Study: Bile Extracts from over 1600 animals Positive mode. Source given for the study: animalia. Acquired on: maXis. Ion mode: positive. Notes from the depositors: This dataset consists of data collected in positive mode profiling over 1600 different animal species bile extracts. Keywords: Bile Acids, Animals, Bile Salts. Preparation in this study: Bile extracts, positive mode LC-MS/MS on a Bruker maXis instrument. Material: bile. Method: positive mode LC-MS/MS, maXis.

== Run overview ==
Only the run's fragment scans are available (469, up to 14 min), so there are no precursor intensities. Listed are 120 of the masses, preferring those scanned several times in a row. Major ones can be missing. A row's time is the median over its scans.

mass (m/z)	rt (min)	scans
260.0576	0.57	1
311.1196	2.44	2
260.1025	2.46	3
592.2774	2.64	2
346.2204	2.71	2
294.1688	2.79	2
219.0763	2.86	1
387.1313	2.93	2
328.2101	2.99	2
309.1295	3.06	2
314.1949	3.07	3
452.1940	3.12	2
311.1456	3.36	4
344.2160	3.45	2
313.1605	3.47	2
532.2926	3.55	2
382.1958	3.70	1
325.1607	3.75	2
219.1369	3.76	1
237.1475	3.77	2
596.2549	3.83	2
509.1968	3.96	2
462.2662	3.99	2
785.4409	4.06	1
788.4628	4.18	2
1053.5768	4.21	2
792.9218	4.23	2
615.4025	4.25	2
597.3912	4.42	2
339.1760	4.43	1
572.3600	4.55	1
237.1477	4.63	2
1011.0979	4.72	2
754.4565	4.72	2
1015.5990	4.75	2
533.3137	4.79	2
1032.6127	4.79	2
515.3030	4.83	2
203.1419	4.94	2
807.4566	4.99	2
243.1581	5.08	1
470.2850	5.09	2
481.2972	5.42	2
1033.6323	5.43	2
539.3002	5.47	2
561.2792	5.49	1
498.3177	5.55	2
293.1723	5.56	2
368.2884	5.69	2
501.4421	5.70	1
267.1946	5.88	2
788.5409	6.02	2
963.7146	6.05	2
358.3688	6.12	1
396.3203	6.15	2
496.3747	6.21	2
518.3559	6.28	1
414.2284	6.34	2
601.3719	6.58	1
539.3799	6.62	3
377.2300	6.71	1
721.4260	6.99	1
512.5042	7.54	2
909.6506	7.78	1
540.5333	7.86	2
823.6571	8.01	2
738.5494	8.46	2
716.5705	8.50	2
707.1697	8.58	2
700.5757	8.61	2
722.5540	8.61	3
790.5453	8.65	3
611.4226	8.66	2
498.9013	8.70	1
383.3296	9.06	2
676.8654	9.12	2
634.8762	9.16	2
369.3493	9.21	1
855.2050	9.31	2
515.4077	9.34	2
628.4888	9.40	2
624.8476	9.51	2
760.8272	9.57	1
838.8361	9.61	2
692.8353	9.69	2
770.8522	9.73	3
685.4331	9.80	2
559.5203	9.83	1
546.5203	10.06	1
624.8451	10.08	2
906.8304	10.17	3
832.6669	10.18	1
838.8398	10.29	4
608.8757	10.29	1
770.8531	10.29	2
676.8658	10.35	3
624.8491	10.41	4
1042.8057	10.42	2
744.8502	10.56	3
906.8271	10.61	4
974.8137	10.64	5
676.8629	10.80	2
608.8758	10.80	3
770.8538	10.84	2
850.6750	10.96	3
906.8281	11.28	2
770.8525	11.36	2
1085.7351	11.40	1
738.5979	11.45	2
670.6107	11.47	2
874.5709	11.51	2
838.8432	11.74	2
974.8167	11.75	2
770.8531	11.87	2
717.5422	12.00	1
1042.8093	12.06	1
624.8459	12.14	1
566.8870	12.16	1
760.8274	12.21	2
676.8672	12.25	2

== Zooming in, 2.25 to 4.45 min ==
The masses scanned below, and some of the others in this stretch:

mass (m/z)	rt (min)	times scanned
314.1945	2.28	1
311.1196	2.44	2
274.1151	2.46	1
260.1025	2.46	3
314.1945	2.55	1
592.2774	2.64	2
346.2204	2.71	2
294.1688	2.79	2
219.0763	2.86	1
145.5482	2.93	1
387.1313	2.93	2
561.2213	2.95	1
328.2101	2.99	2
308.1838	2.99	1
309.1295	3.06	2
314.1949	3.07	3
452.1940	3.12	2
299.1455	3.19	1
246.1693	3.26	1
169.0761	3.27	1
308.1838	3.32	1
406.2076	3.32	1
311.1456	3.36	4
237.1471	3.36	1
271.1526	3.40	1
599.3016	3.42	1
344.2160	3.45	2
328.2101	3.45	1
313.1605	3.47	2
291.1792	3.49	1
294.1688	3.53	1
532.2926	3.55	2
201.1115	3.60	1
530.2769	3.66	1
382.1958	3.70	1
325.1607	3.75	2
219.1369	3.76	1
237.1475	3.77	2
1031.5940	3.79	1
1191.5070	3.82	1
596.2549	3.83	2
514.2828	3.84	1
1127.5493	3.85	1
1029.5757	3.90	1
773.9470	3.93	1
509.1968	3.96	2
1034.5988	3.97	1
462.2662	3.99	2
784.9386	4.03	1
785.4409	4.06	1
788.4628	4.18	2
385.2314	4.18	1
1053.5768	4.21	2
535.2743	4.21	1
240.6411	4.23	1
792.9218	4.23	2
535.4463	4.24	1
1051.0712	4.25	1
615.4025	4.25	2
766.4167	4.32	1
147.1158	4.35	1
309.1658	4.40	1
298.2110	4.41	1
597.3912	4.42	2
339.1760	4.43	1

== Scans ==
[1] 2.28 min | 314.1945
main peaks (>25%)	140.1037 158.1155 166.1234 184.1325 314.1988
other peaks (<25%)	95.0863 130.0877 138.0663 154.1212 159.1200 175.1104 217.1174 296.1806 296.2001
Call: Low-mass fragments fit 95.0863 C7H11+.

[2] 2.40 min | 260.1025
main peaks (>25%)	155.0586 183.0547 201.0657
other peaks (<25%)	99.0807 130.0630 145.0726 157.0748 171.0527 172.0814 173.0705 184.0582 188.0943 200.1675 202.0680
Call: C13H14N3O3+; most likely C13H13N3O3 as [M+H]+. No structure assigned. Confidence 0.96. Likely class: Carboxylic acids and derivatives.
Assigned peaks:
155.0586 C7H9NO3+•
157.0748 C10H9N2+ loss of C3H5NO3
173.0705 C10H9N2O+ loss of C3H5NO2
183.0547 C11H7N2O+ loss of C2H7NO2
201.0657 C11H9N2O2+ loss of C2H5NO
Ranked candidates for C13H13N3O3 [M+H]+:
2-acetamido-3-quinoxalin-2-ylpropanoic acid, CC(=O)NC(Cc1cnc2ccccc2n1)C(=O)O: 0.09
CC(=O)NC(Cc1ncnc2ccccc12)C(=O)O (in silico): 0.04
none of these: 0.87

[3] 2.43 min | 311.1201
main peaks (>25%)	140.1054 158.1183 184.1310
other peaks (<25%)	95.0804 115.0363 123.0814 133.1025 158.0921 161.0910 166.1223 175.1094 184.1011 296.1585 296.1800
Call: Low-mass fragments fit 161.0910 C6H13N2O3+, 158.1183 C8H16NO2+, 123.0814 C8H11O+.

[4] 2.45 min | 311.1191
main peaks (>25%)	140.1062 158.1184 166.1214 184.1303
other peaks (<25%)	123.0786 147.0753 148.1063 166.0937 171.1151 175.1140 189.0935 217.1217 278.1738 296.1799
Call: Low-mass fragments fit 158.1184 C8H16NO2+, 147.0753 C5H11N2O3+.

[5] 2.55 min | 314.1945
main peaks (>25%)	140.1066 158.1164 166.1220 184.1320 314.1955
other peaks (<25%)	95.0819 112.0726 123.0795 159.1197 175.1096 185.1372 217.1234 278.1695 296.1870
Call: Candidate ion formulas, none certain: C16H28NO5+ 0.91. The first would be C16H27NO5 as [M+H]+. Assuming C16H28NO5+: peaks explained: 296.1870 C16H26NO4+, 217.1234 C14H17O2+, 184.1320 C10H18NO2+, 166.1220 C10H16NO+, 158.1164 C8H16NO2+, 140.1066 C8H14NO+, 123.0795 C8H11O+.

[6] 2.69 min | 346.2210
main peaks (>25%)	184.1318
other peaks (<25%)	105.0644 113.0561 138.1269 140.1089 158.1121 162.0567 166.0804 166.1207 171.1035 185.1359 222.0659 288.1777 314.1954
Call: Precursor loses CH4O to 314.1954. Low-mass fragments fit 138.1269 C9H16N+.

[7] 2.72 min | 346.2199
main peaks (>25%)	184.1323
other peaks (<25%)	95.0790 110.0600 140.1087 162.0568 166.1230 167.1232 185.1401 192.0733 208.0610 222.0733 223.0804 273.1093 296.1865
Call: Candidate ion formulas, none certain: C17H32NO6+ 0.13. Low-mass fragments fit 166.1230 C10H16NO+.

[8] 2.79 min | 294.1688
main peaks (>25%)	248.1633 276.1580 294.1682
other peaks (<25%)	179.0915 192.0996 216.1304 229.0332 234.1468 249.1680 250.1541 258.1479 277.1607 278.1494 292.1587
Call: Tentative composition C16H24NO4+. Confidence 0.86.
Assigned peaks:
234.1468 C14H20NO2+ loss of C2H4O2
248.1633 C15H22NO2+ loss of CH2O2
258.1479 C16H20NO2+ loss of 2 H2O
276.1580 C16H22NO3+ loss of H2O
294.1682 C16H24NO4+ precursor

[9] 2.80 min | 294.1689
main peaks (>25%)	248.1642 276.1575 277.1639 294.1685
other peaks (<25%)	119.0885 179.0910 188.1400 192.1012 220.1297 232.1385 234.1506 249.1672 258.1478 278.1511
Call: Tentative composition C16H24NO4+. Confidence 0.86.
Assigned peaks:
192.1012 C11H14NO2+ loss of C5H10O2
248.1642 C15H22NO2+ loss of CH2O2
258.1478 C16H20NO2+ loss of 2 H2O
276.1575 C16H22NO3+ loss of H2O
294.1685 C16H24NO4+ precursor

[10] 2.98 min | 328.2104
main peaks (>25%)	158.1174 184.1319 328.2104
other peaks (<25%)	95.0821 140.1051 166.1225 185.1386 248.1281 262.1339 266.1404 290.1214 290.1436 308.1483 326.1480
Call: Tentative composition C17H30NO5+. Confidence 0.80.
Assigned peaks:
158.1174 C8H16NO2+ loss of C9H14O3
166.1225 C10H16NO+ loss of C7H14O4
184.1319 C10H18NO2+ loss of C7H12O3
248.1281 C14H18NO3+
328.2104 C17H30NO5+ precursor

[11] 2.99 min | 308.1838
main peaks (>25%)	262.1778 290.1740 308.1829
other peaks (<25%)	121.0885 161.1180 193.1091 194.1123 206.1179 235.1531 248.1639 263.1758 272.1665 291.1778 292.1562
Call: Tentative composition C17H26NO4+. Confidence 0.67.
Assigned peaks:
193.1091 C11H15NO2+•
206.1179 C12H16NO2+ loss of C5H10O2
248.1639 C15H22NO2+ loss of C2H4O2
262.1778 C16H24NO2+ loss of CH2O2
290.1740 C17H24NO3+ loss of H2O
308.1829 C17H26NO4+ precursor

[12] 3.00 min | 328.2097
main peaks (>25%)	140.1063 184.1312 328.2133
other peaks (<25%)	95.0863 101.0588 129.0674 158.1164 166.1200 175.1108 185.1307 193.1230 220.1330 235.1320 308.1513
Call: Tentative composition C17H30NO5+. A better scan would help confirm this.

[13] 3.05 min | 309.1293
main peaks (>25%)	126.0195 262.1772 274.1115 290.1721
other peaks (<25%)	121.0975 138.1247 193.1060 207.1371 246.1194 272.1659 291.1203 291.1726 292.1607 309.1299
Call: Precursor loses H2O to 291.1203. Low-mass fragments fit 126.0195 C5H4NO3+.

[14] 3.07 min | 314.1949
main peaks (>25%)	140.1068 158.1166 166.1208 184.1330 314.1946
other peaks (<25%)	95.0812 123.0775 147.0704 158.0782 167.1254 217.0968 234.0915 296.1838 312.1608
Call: Candidate ion formulas, none certain: C16H28NO5+ 0.89. The first would be C16H27NO5 as [M+H]+. Assuming C16H28NO5+: assigned ions: 296.1838 C16H26NO4+, 184.1330 C10H18NO2+, 158.1166 C8H16NO2+, 140.1068 C8H14NO+.

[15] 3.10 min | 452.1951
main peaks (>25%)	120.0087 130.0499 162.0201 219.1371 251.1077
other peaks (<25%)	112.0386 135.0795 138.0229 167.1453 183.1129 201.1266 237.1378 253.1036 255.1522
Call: Low-mass fragments fit 130.0499 C5H8NO3+, 112.0386 C5H6NO2+.

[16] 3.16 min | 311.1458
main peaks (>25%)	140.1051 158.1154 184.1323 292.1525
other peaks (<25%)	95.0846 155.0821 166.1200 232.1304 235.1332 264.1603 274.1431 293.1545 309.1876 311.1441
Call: No annotation.

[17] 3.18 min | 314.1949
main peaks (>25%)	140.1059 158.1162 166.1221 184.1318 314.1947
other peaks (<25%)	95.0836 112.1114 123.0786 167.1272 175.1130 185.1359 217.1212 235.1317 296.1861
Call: C16H28NO5+ fits the precursor's mass; [M+H]+ of C16H27NO5. Structure not assigned.
Assigned peaks:
140.1059 C8H14NO+ loss of C8H14O4
158.1162 C8H16NO2+ loss of C8H12O3
166.1221 C10H16NO+ loss of C6H12O4
184.1318 C10H18NO2+ loss of C6H10O3
217.1212 C14H17O2+
235.1317 C14H19O3+
296.1861 C16H26NO4+ loss of H2O
314.1947 C16H28NO5+ precursor

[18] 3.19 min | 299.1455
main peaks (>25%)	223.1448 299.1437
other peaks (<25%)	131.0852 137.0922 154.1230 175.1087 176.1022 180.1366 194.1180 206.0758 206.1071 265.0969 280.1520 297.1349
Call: Precursor loses C6H10O5 to 137.0922. Low-mass fragments fit 131.0852 C10H11+.

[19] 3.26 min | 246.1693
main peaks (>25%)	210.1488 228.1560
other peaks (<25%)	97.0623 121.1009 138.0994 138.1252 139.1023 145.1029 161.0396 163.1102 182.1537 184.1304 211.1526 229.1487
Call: Composition C12H24NO4+; not identified further. Confidence 0.99.
Assigned peaks:
121.1009 C9H13+
182.1537 C11H20NO+ loss of CH2O2 + H2O
210.1488 C12H20NO2+ loss of 2 H2O

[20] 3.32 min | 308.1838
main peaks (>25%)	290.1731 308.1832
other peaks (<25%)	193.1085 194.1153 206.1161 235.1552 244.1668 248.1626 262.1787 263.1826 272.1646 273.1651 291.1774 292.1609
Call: Tentative composition C17H26NO4+. Confidence 0.67.
Assigned peaks:
193.1085 C11H15NO2+•
206.1161 C12H16NO2+ loss of C5H10O2
248.1626 C15H22NO2+ loss of C2H4O2
262.1787 C16H24NO2+ loss of CH2O2
272.1646 C17H22NO2+ loss of 2 H2O
290.1731 C17H24NO3+ loss of H2O
308.1832 C17H26NO4+ precursor

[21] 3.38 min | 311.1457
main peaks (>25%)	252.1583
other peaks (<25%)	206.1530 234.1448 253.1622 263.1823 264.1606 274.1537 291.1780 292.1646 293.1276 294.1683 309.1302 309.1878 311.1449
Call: Tentative composition C16H23O6+. A better scan would help confirm this. Much of the strong signal is not assigned to this ion.

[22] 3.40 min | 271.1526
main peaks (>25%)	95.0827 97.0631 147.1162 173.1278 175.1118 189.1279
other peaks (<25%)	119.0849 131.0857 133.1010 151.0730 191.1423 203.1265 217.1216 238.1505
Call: Tentative composition C14H23O5+. Much of the strong signal is not assigned to this ion.

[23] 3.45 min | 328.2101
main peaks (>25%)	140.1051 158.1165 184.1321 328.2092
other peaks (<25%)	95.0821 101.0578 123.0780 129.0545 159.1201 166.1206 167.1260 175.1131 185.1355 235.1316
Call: Tentative composition C17H30NO5+. The call may need more than this one scan. Confidence 0.78.
Assigned peaks:
129.0545 C6H9O3+ loss of C11H21NO2
158.1165 C8H16NO2+ loss of C9H14O3
184.1321 C10H18NO2+ loss of C7H12O3
235.1316 C14H19O3+
328.2092 C17H30NO5+ precursor

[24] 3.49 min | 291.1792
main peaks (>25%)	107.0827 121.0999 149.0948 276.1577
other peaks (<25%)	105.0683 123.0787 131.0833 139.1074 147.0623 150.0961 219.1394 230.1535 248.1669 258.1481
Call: Candidate ion formulas, none certain: C14H27O6+ 0.25.

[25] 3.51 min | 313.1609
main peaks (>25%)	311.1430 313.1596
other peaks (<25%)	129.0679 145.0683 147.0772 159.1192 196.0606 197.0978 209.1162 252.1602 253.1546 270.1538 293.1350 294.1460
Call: Precursor loses HNCO to 270.1538.

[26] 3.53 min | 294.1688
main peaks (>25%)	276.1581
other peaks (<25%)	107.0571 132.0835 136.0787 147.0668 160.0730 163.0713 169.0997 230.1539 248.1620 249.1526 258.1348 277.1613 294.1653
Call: Composition C16H24NO4+; not identified further. Confidence 0.96.
Assigned peaks:
169.0997 C13H13+
230.1539 C15H20NO+ loss of CH2O2 + H2O
276.1581 C16H22NO3+ loss of H2O

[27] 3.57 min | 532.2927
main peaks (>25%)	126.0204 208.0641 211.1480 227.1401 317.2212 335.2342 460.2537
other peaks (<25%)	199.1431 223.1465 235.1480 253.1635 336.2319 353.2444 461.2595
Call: C26H46NO8S+; most likely C26H45NO8S as [M+H]+. No structure assigned. Confidence 0.93. Likely class: Steroids and steroid derivatives.
Assigned peaks:
208.0641 C7H14NO4S+
211.1480 C16H19+
223.1465 C17H19+
235.1480 C18H19+
335.2342 C24H31O+
336.2319 C23H30NO+
353.2444 C24H33O2+
460.2537 C26H38NO4S+
Ranked candidates for C26H45NO8S [M+H]+:
CC(CCC(=O)NCCS(=O)(=O)O)C1CCC2(O)C3C(O)CC4CC(O)CC(O)C4(C)C3CCC12C: 0.04
CC(CCC(=O)NCCS(=O)(=O)O)C1CCC2C3C(O)C(O)C4CC(O)CCC4(C)C3CC(O)C12C (in silico): 0.03
CC(CCC(=O)NCCS(=O)(=O)O)C1CCC2C3C(O)CC4CC(O)CC(O)C4(C)C3CC(O)C12C (in silico): 0.03
none of these: 0.90

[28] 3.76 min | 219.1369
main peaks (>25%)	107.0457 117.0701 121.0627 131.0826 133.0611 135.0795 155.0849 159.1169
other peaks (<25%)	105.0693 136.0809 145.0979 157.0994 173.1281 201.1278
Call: Composition C14H19O2+; not identified further. Confidence 0.99.
Assigned peaks:
105.0693 C8H9+ loss of C6H10O2
117.0701 C9H9+ loss of C5H10O2
135.0795 C9H11O+ loss of C5H8O
155.0849 C12H11+
159.1169 C12H15+ loss of C2H4O2
201.1278 C14H17O+ loss of H2O

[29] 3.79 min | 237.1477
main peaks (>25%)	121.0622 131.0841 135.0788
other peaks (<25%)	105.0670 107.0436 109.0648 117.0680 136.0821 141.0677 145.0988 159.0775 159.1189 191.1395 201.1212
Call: Composition C14H21O3+; not identified further. Much of the strong signal is not assigned to this ion.

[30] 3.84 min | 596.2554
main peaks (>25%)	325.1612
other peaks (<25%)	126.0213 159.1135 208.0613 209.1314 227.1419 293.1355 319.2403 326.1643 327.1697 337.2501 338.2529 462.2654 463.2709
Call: Tentative composition C26H46NO10S2+. Confidence 0.76. Likely class: Steroids and steroid derivatives.
Assigned peaks:
126.0213 C2H8NO3S+
208.0613 C10H10NO4+
209.1314 C16H17+
227.1419 C16H19O+
293.1355 C20H21S+
319.2403 C24H31+
325.1612 C21H25OS+
337.2501 C24H33O+

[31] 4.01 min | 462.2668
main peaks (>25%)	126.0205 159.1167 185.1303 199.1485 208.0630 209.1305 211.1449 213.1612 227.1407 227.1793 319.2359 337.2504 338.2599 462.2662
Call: Tentative composition C26H40NO4S+. Confidence 0.64.
Assigned peaks:
159.1167 C12H15+
199.1485 C15H19+
208.0630 C7H14NO4S+
227.1793 C17H23+
337.2504 C24H33O+ loss of C2H7NO3S
338.2599 C24H34O+•
462.2662 C26H40NO4S+ precursor

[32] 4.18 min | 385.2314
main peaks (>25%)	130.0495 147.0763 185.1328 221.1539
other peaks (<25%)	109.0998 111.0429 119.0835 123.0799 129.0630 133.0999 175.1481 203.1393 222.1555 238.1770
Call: Tentative composition C19H33N2O6+. Confidence 0.52. Likely class: Carboxylic acids and derivatives.
Assigned peaks:
111.0429 C6H7O2+
123.0799 C8H11O+
130.0495 C5H8NO3+
133.0999 C10H13+
147.0763 C5H11N2O3+
175.1481 C13H19+
185.1328 C14H17+
203.1393 C9H19N2O3+ loss of C10H14O3
221.1539 C14H21O2+ loss of C5H12N2O4

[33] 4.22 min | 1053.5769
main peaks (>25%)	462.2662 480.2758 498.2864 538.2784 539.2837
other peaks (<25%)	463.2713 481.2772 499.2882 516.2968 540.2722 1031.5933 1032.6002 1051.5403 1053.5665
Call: Composition C52H90N2NaO14S2+; not identified further.

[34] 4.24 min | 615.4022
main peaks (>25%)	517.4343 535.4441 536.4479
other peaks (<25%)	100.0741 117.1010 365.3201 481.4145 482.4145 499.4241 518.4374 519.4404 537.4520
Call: Precursor loses SO3 to 535.4441. Low-mass fragments fit 117.1010 C5H13N2O+.

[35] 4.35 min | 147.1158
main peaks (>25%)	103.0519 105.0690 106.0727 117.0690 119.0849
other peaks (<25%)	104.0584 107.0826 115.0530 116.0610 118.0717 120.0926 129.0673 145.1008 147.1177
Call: Composition C11H15+; not identified further. Confidence 1.00.
Assigned peaks:
105.0690 C8H9+ loss of C3H6
117.0690 C9H9+ loss of C2H6
119.0849 C9H11+ loss of C2H4
147.1177 C11H15+ precursor

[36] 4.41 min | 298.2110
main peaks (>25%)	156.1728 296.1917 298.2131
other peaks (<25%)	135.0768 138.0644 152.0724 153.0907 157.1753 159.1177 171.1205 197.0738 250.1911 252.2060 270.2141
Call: Precursor loses CH2O2 to 252.2060.

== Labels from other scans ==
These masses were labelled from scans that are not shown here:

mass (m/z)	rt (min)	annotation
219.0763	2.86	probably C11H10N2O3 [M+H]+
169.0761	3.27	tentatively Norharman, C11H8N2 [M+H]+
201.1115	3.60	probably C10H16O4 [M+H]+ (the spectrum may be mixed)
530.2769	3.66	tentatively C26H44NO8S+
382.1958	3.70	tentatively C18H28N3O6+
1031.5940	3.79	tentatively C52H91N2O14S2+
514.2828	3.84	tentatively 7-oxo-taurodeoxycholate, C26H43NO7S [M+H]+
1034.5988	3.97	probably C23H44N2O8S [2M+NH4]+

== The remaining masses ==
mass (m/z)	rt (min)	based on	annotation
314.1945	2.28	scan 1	not assigned
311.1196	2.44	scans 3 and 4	not assigned
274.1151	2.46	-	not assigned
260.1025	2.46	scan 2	probably C13H13N3O3 [M+H]+
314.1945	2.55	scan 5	not assigned
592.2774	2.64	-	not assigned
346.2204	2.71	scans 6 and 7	not assigned
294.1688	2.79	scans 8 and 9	tentatively C16H24NO4+
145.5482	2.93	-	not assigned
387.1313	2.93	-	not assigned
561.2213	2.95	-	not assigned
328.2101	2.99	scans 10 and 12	tentatively C17H30NO5+
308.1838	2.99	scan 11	tentatively C17H26NO4+
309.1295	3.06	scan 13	not assigned
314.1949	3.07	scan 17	probably C16H27NO5 [M+H]+
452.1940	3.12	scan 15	not assigned
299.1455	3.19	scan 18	not assigned
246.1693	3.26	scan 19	C12H24NO4+
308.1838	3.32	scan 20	tentatively C17H26NO4+
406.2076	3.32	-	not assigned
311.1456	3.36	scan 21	tentatively C16H23O6+ (the spectrum may be mixed)
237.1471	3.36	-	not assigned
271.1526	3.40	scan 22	tentatively C14H23O5+ (the spectrum may be mixed)
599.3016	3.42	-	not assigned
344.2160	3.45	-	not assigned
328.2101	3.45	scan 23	tentatively C17H30NO5+
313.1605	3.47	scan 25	not assigned
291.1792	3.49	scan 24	not assigned
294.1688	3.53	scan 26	C16H24NO4+
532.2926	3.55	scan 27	probably C26H45NO8S [M+H]+
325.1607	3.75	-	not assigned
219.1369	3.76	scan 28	C14H19O2+
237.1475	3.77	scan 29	probably C14H21O3+ (the spectrum may be mixed)
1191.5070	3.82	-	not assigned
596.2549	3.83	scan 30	tentatively C26H46NO10S2+
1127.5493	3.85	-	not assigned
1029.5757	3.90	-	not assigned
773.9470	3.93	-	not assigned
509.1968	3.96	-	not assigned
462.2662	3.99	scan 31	tentatively C26H40NO4S+
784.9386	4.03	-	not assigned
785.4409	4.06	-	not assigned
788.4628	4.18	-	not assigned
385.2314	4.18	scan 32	tentatively C19H33N2O6+
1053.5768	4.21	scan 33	probably C52H90N2NaO14S2+
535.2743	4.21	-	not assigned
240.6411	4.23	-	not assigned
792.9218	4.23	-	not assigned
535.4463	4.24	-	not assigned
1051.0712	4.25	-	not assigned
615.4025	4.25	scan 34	not assigned
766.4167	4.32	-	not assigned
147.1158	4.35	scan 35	C11H15+
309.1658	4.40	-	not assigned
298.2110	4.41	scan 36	not assigned
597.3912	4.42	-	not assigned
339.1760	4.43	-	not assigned